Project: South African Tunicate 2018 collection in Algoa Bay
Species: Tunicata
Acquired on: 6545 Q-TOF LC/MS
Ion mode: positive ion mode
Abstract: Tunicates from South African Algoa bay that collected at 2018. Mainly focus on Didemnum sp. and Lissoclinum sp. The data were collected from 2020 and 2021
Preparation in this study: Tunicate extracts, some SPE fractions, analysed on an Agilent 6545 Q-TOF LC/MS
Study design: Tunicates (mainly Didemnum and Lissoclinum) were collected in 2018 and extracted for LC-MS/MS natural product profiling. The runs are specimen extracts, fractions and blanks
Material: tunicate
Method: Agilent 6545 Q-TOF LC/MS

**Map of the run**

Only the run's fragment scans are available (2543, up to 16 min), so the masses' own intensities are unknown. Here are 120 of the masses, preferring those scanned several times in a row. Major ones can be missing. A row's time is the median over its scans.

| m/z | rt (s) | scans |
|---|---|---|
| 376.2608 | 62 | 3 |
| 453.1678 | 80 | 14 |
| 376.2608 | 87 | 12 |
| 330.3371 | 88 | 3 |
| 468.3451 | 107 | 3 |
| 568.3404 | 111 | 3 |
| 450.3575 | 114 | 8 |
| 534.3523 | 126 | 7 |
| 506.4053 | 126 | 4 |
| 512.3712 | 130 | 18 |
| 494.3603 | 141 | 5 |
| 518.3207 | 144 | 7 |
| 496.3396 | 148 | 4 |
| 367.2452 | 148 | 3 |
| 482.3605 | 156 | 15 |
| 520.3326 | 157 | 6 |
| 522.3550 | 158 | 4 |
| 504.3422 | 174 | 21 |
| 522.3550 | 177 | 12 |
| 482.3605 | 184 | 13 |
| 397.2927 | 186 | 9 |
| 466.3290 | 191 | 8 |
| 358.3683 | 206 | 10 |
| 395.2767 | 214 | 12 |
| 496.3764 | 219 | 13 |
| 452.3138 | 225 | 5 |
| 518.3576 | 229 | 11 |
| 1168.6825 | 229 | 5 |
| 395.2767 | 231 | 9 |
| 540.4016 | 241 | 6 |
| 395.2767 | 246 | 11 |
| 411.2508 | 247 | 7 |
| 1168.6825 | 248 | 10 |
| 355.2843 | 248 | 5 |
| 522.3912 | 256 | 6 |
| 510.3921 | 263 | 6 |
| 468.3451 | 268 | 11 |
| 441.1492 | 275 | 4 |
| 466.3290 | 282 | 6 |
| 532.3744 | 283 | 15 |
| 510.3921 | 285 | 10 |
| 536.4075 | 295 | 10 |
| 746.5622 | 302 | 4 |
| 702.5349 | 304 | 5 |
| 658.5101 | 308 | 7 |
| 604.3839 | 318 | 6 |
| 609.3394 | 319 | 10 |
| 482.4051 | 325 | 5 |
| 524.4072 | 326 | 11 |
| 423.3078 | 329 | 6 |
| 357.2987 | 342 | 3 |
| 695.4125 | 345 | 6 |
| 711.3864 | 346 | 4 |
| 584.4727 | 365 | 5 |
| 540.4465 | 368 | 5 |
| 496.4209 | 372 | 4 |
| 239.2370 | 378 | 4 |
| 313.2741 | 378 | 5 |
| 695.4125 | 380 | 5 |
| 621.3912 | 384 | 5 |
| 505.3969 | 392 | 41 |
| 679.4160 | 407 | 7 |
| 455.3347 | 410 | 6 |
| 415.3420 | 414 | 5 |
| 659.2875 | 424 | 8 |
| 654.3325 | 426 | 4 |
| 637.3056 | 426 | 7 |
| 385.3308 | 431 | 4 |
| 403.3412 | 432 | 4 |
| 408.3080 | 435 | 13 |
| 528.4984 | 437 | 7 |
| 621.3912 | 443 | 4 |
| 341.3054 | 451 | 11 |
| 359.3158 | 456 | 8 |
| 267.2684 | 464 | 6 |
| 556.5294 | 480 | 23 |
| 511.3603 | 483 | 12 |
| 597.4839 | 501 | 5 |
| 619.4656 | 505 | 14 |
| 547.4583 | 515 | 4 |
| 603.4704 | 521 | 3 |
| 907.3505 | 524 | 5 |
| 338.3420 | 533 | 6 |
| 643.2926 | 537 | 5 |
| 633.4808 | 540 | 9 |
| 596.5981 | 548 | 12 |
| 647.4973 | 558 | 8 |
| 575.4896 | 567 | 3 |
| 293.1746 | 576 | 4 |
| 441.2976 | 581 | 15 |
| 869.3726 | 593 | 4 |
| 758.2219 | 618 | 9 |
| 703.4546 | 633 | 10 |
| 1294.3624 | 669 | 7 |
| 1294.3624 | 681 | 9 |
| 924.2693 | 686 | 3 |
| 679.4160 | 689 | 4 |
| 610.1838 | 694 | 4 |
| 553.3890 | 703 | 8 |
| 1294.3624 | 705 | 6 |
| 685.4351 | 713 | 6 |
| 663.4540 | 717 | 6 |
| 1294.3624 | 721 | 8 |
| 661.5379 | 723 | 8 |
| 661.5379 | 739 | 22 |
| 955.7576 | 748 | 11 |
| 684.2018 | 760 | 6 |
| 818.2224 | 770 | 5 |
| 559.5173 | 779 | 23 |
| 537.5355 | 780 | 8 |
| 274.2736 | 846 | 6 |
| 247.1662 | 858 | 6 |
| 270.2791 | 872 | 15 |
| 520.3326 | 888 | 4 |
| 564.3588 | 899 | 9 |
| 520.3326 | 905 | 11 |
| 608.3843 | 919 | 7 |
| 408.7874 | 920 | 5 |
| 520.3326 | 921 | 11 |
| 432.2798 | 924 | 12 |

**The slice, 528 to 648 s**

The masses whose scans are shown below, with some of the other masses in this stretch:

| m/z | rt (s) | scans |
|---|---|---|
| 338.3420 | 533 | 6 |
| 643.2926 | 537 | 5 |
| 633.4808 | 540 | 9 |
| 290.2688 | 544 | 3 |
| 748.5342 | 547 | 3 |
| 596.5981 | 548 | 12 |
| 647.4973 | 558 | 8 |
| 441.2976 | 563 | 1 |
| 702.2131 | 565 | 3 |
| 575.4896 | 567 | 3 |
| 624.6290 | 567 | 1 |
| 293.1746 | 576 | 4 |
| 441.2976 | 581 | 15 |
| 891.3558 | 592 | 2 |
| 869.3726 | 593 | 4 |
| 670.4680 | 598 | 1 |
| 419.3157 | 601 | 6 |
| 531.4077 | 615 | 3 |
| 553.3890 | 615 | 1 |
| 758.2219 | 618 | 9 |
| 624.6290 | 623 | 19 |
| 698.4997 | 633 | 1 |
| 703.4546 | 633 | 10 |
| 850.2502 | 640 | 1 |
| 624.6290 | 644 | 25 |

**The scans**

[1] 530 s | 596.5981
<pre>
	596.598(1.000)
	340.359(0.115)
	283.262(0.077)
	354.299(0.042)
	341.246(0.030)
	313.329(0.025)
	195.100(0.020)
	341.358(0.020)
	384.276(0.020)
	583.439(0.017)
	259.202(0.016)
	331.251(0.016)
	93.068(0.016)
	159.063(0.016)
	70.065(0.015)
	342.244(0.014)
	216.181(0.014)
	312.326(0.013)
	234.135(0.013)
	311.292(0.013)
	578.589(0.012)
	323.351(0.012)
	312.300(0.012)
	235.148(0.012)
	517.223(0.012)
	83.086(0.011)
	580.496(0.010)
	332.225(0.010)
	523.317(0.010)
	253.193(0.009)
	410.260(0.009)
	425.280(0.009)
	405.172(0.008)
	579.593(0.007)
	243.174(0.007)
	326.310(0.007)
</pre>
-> Tentative composition C38H78NO3+.

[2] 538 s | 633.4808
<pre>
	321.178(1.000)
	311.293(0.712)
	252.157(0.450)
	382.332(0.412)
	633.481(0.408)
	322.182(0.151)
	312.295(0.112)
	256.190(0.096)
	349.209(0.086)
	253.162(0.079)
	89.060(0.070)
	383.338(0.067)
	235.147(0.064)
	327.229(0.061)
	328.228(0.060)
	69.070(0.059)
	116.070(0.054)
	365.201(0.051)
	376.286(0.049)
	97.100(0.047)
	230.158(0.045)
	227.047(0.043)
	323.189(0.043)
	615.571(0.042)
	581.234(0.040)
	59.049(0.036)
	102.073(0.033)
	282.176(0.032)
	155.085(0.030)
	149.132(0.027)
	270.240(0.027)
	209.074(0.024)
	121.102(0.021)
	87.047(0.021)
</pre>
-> Tentative composition C35H66N2NaO6+. Estimated probability 0.55.
Annotated peaks: 69.070 = C5H9+ | 116.070 = C5H10NO2+ | 252.157 = C12H23NNaO3+ | 256.190 = C14H26NO3+ | 311.293 = C20H39O2+ | 321.178 = C15H26N2NaO4+ | 327.229 = C20H32NaO2+ | 349.209 = C17H30N2NaO4+ | 382.332 = C23H44NO3+ | 633.481 = precursor

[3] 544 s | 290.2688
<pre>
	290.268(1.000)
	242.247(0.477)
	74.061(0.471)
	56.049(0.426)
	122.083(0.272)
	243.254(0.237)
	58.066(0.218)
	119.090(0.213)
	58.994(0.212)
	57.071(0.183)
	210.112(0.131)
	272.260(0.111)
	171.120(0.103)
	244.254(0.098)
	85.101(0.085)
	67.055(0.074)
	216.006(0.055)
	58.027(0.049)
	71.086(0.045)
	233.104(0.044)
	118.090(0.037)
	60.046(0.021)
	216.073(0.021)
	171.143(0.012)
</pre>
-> [M+H]+ of C16H35NO3; a weak lead is N,N-bis(2-hydroxyethyl)dodecan-1-amine oxide, CCCCCCCCCCCC[N+]([O-])(CCO)CCO or something close to it. Estimated probability 0.50. Likely class: Organonitrogen compounds.
Annotated peaks: 56.049 = C3H6N+ | 57.071 = C4H9+ | 58.066 = C3H8N+ | 67.055 = C5H7+ | 74.061 = C3H8NO+ | 85.101 = C6H13+ | 242.247 = C15H32NO+ (loss of CH4O2) | 290.268 = precursor
Candidates for C16H35NO3 [M+H]+, with the chance of each: N,N-bis(2-hydroxyethyl)dodecan-1-amine oxide, CCCCCCCCCCCC[N+]([O-])(CCO)CCO (0.29) | something else (0.71)

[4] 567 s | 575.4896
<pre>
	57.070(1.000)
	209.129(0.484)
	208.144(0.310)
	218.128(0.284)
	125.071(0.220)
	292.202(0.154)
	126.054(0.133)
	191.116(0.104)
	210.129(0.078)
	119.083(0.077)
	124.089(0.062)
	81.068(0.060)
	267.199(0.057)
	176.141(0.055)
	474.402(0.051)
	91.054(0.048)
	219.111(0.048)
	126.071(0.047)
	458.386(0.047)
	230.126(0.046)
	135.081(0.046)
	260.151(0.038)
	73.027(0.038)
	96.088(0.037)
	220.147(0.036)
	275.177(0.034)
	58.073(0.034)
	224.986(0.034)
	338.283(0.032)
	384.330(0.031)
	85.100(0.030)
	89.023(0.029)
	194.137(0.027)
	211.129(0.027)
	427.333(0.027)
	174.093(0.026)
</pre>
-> Likely formula C34H59N3O3 ([M+NH4]+, ion C34H63N4O3+). A better scan would help confirm this. Estimated probability 0.86.
Annotated peaks: 57.070 = C4H9+ | 91.054 = C7H7+ | 125.071 = C6H9N2O+ | 126.054 = C6H8NO2+ | 135.081 = C9H11O+ | 208.144 = C11H18N3O+ | 209.129 = C11H17N2O2+ | 218.128 = C12H16N3O+ | 292.202 = C16H26N3O2+
Candidates for C34H59N3O3 [M+NH4]+, with the chance of each: CCCCCCCCCCCCCCCCCC(=O)Nc1cc(NC(=O)C(C)(C)C)cc(NC(=O)C(C)(C)C)c1 (in silico) (0.14) | something else (0.86)

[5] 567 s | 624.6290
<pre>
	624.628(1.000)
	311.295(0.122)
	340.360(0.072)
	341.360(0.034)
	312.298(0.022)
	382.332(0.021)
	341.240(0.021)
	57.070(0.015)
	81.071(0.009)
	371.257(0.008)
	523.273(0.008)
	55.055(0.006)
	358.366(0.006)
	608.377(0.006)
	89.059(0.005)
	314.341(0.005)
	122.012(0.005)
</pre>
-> The ion is C40H82NO3+. A better scan would help confirm this.

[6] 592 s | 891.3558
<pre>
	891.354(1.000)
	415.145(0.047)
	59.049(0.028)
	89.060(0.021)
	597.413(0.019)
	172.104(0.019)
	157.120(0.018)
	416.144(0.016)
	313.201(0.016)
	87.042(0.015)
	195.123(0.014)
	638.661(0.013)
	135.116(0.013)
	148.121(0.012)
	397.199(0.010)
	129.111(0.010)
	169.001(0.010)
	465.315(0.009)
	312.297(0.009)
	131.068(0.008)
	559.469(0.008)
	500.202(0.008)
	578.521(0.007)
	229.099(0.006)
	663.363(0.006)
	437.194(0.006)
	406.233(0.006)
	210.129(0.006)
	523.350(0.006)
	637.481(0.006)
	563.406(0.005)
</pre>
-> Tentative composition C53H58NaO7P2+. This ion alone may not settle the call.

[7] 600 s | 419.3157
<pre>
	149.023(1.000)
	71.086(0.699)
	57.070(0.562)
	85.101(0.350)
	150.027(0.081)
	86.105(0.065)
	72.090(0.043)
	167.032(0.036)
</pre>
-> Best formula C26H42O4 as [M+H]+; not identified further.
Annotated peaks: 57.070 = C4H9+ | 71.086 = C5H11+ | 85.101 = C6H13+ | 149.023 = C8H5O3+

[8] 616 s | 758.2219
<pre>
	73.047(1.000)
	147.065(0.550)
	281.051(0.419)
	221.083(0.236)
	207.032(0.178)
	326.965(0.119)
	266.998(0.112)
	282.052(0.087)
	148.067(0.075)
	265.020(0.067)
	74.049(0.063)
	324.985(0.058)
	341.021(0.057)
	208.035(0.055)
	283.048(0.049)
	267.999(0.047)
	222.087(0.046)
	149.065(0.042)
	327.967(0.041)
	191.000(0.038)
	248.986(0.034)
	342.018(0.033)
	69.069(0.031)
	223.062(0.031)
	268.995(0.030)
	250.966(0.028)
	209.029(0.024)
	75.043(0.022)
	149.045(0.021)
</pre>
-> Reads as siloxane background ion. Estimated probability 0.95.

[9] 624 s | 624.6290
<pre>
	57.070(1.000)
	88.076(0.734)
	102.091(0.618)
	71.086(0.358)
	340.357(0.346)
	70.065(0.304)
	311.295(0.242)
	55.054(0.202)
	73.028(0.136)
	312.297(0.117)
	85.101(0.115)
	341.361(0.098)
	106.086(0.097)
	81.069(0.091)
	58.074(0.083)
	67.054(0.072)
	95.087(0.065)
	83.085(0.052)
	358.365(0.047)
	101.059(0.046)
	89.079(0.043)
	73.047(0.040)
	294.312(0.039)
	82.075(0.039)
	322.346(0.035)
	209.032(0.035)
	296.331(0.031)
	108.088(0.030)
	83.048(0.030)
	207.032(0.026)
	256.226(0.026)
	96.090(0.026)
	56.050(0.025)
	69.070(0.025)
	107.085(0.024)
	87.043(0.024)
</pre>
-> The ion is C40H82NO3+. Estimated probability 0.99. Likely class: Fatty Acyls.
Annotated peaks: 55.054 = C4H7+ | 57.070 = C4H9+ | 67.054 = C5H7+ | 70.065 = C4H8N+ | 71.086 = C5H11+ | 73.028 = C3H5O2+ | 81.069 = C6H9+ | 83.085 = C6H11+ | 85.101 = C6H13+ | 88.076 = C4H10NO+ | 101.059 = C5H9O2+ | 102.091 = C5H12NO+ | 106.086 = C4H12NO2+ | 340.357 = C22H46NO+
Candidates for C40H81NO3 [M+H]+, with the chance of each: 2-[2-hydroxyethyl(octadecyl)amino]ethyl octadecanoate, CCCCCCCCCCCCCCCCCCN(CCO)CCOC(=O)CCCCCCCCCCCCCCCCC (0.48) | something else (0.52)

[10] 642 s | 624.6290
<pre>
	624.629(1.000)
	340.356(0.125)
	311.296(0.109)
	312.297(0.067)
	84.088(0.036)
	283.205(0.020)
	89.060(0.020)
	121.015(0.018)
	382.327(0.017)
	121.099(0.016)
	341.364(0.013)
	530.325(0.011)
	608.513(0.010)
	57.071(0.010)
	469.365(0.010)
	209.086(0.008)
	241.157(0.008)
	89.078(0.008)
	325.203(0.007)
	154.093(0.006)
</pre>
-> The ion is C40H82NO3+. A better scan would help confirm this.

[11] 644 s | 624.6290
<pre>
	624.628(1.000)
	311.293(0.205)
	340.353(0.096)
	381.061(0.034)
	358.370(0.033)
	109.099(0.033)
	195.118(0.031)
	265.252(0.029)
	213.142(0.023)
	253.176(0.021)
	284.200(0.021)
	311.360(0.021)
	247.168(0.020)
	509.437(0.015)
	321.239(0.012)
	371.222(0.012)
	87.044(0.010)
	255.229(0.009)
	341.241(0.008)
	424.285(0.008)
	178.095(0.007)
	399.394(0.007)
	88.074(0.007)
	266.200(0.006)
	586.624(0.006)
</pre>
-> Tentative composition C40H82NO3+.

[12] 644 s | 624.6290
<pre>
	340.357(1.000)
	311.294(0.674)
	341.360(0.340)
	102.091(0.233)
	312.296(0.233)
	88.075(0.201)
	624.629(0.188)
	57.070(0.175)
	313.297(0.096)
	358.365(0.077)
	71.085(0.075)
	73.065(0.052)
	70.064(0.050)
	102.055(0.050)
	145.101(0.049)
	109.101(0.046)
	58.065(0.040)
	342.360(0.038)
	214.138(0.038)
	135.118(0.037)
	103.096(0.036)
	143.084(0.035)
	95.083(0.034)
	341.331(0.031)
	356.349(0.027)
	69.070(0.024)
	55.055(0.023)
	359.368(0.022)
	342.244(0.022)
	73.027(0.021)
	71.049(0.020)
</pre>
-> [M+H]+ of C40H81NO3; a weak lead is 2-[2-hydroxyethyl(octadecyl)amino]ethyl octadecanoate, CCCCCCCCCCCCCCCCCCN(CCO)CCOC(=O)CCCCCCCCCCCCCCCCC or something close to it. Estimated probability 0.69. Likely class: Fatty Acyls.
Annotated peaks: 57.070 = C4H9+ | 70.064 = C4H8N+ | 71.085 = C5H11+ | 73.065 = C4H9O+ | 88.075 = C4H10NO+ | 102.055 = C4H8NO2+ | 102.091 = C5H12NO+ | 109.101 = C8H13+ | 145.101 = C11H13+ | 311.294 = C20H39O2+ | 340.357 = C22H46NO+ | 624.629 = precursor

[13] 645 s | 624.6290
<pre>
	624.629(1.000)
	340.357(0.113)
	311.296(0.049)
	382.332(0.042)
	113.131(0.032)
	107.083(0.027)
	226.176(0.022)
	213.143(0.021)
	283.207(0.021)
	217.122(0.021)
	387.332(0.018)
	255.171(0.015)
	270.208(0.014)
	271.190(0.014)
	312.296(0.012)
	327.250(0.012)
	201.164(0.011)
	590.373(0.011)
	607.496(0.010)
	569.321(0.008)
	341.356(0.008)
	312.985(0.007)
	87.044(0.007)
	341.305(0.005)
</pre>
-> The ion is C40H82NO3+.

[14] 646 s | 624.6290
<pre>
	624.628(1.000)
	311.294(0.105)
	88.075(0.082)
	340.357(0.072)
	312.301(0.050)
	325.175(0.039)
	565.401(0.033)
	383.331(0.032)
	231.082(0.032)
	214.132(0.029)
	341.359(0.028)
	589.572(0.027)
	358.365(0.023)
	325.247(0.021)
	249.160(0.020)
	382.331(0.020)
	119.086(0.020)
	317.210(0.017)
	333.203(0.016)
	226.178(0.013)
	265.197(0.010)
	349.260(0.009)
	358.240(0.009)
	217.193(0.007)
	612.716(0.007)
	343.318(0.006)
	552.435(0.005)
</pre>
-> The ion is C40H82NO3+.

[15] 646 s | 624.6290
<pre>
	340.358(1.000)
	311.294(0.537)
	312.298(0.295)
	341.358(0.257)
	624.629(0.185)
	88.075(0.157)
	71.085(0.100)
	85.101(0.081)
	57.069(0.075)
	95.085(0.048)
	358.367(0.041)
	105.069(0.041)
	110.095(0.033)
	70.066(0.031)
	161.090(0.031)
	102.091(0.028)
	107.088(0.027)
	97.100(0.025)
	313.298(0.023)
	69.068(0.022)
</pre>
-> The ion is C40H82NO3+.

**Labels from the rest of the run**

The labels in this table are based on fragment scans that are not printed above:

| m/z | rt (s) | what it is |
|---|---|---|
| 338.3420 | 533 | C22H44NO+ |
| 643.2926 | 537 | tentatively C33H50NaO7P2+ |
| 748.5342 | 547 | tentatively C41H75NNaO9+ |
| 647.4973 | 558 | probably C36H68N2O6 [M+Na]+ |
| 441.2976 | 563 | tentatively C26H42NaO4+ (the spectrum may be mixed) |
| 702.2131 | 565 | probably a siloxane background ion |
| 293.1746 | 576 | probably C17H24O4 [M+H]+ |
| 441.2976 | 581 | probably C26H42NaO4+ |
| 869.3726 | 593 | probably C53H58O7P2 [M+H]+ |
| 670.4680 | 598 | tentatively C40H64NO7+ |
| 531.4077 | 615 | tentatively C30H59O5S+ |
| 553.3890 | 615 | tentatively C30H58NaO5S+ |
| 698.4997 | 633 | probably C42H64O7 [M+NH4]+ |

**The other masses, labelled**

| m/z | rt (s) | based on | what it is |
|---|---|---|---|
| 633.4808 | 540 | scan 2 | tentatively C35H66N2NaO6+ |
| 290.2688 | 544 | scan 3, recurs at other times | tentatively N,N-bis(2-hydroxyethyl)dodecan-1-amine oxide or an isomer, C16H35NO3 [M+H]+, usually a lab contaminant (perhaps background, or a peak's tail) |
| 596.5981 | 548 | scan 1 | tentatively C38H78NO3+ |
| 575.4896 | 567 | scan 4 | probably C34H59N3O3 [M+NH4]+ |
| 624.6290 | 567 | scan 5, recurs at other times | probably C40H82NO3+ (perhaps background, or a peak's tail) |
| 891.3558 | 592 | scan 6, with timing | probably [M+Na]+ of the molecule that gives 869.3726 (C53H58O7P2) |
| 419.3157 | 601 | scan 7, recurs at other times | probably C26H42O4 [M+H]+ (perhaps background, or a peak's tail) |
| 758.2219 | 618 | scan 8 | probably a siloxane background ion |
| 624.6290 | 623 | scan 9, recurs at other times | C40H82NO3+ (perhaps background, or a peak's tail) |
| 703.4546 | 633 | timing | probably [M+Na]+ of the molecule that gives 698.4997 (C42H64O7) |
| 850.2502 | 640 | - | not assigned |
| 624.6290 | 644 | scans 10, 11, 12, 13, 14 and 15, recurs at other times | tentatively 2-[2-hydroxyethyl(octadecyl)amino]ethyl octadecanoate or an isomer, C40H81NO3 [M+H]+, usually a lab contaminant (perhaps background, or a peak's tail) |

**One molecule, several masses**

- At 593 s, 2 masses probably come from one molecule, C53H58O7P2: 869.3726 [M+H]+ and 891.3558 [M+Na]+.
- At 633 s, 2 masses probably come from one molecule, C42H64O7: 698.4997 [M+NH4]+ and 703.4546 [M+Na]+.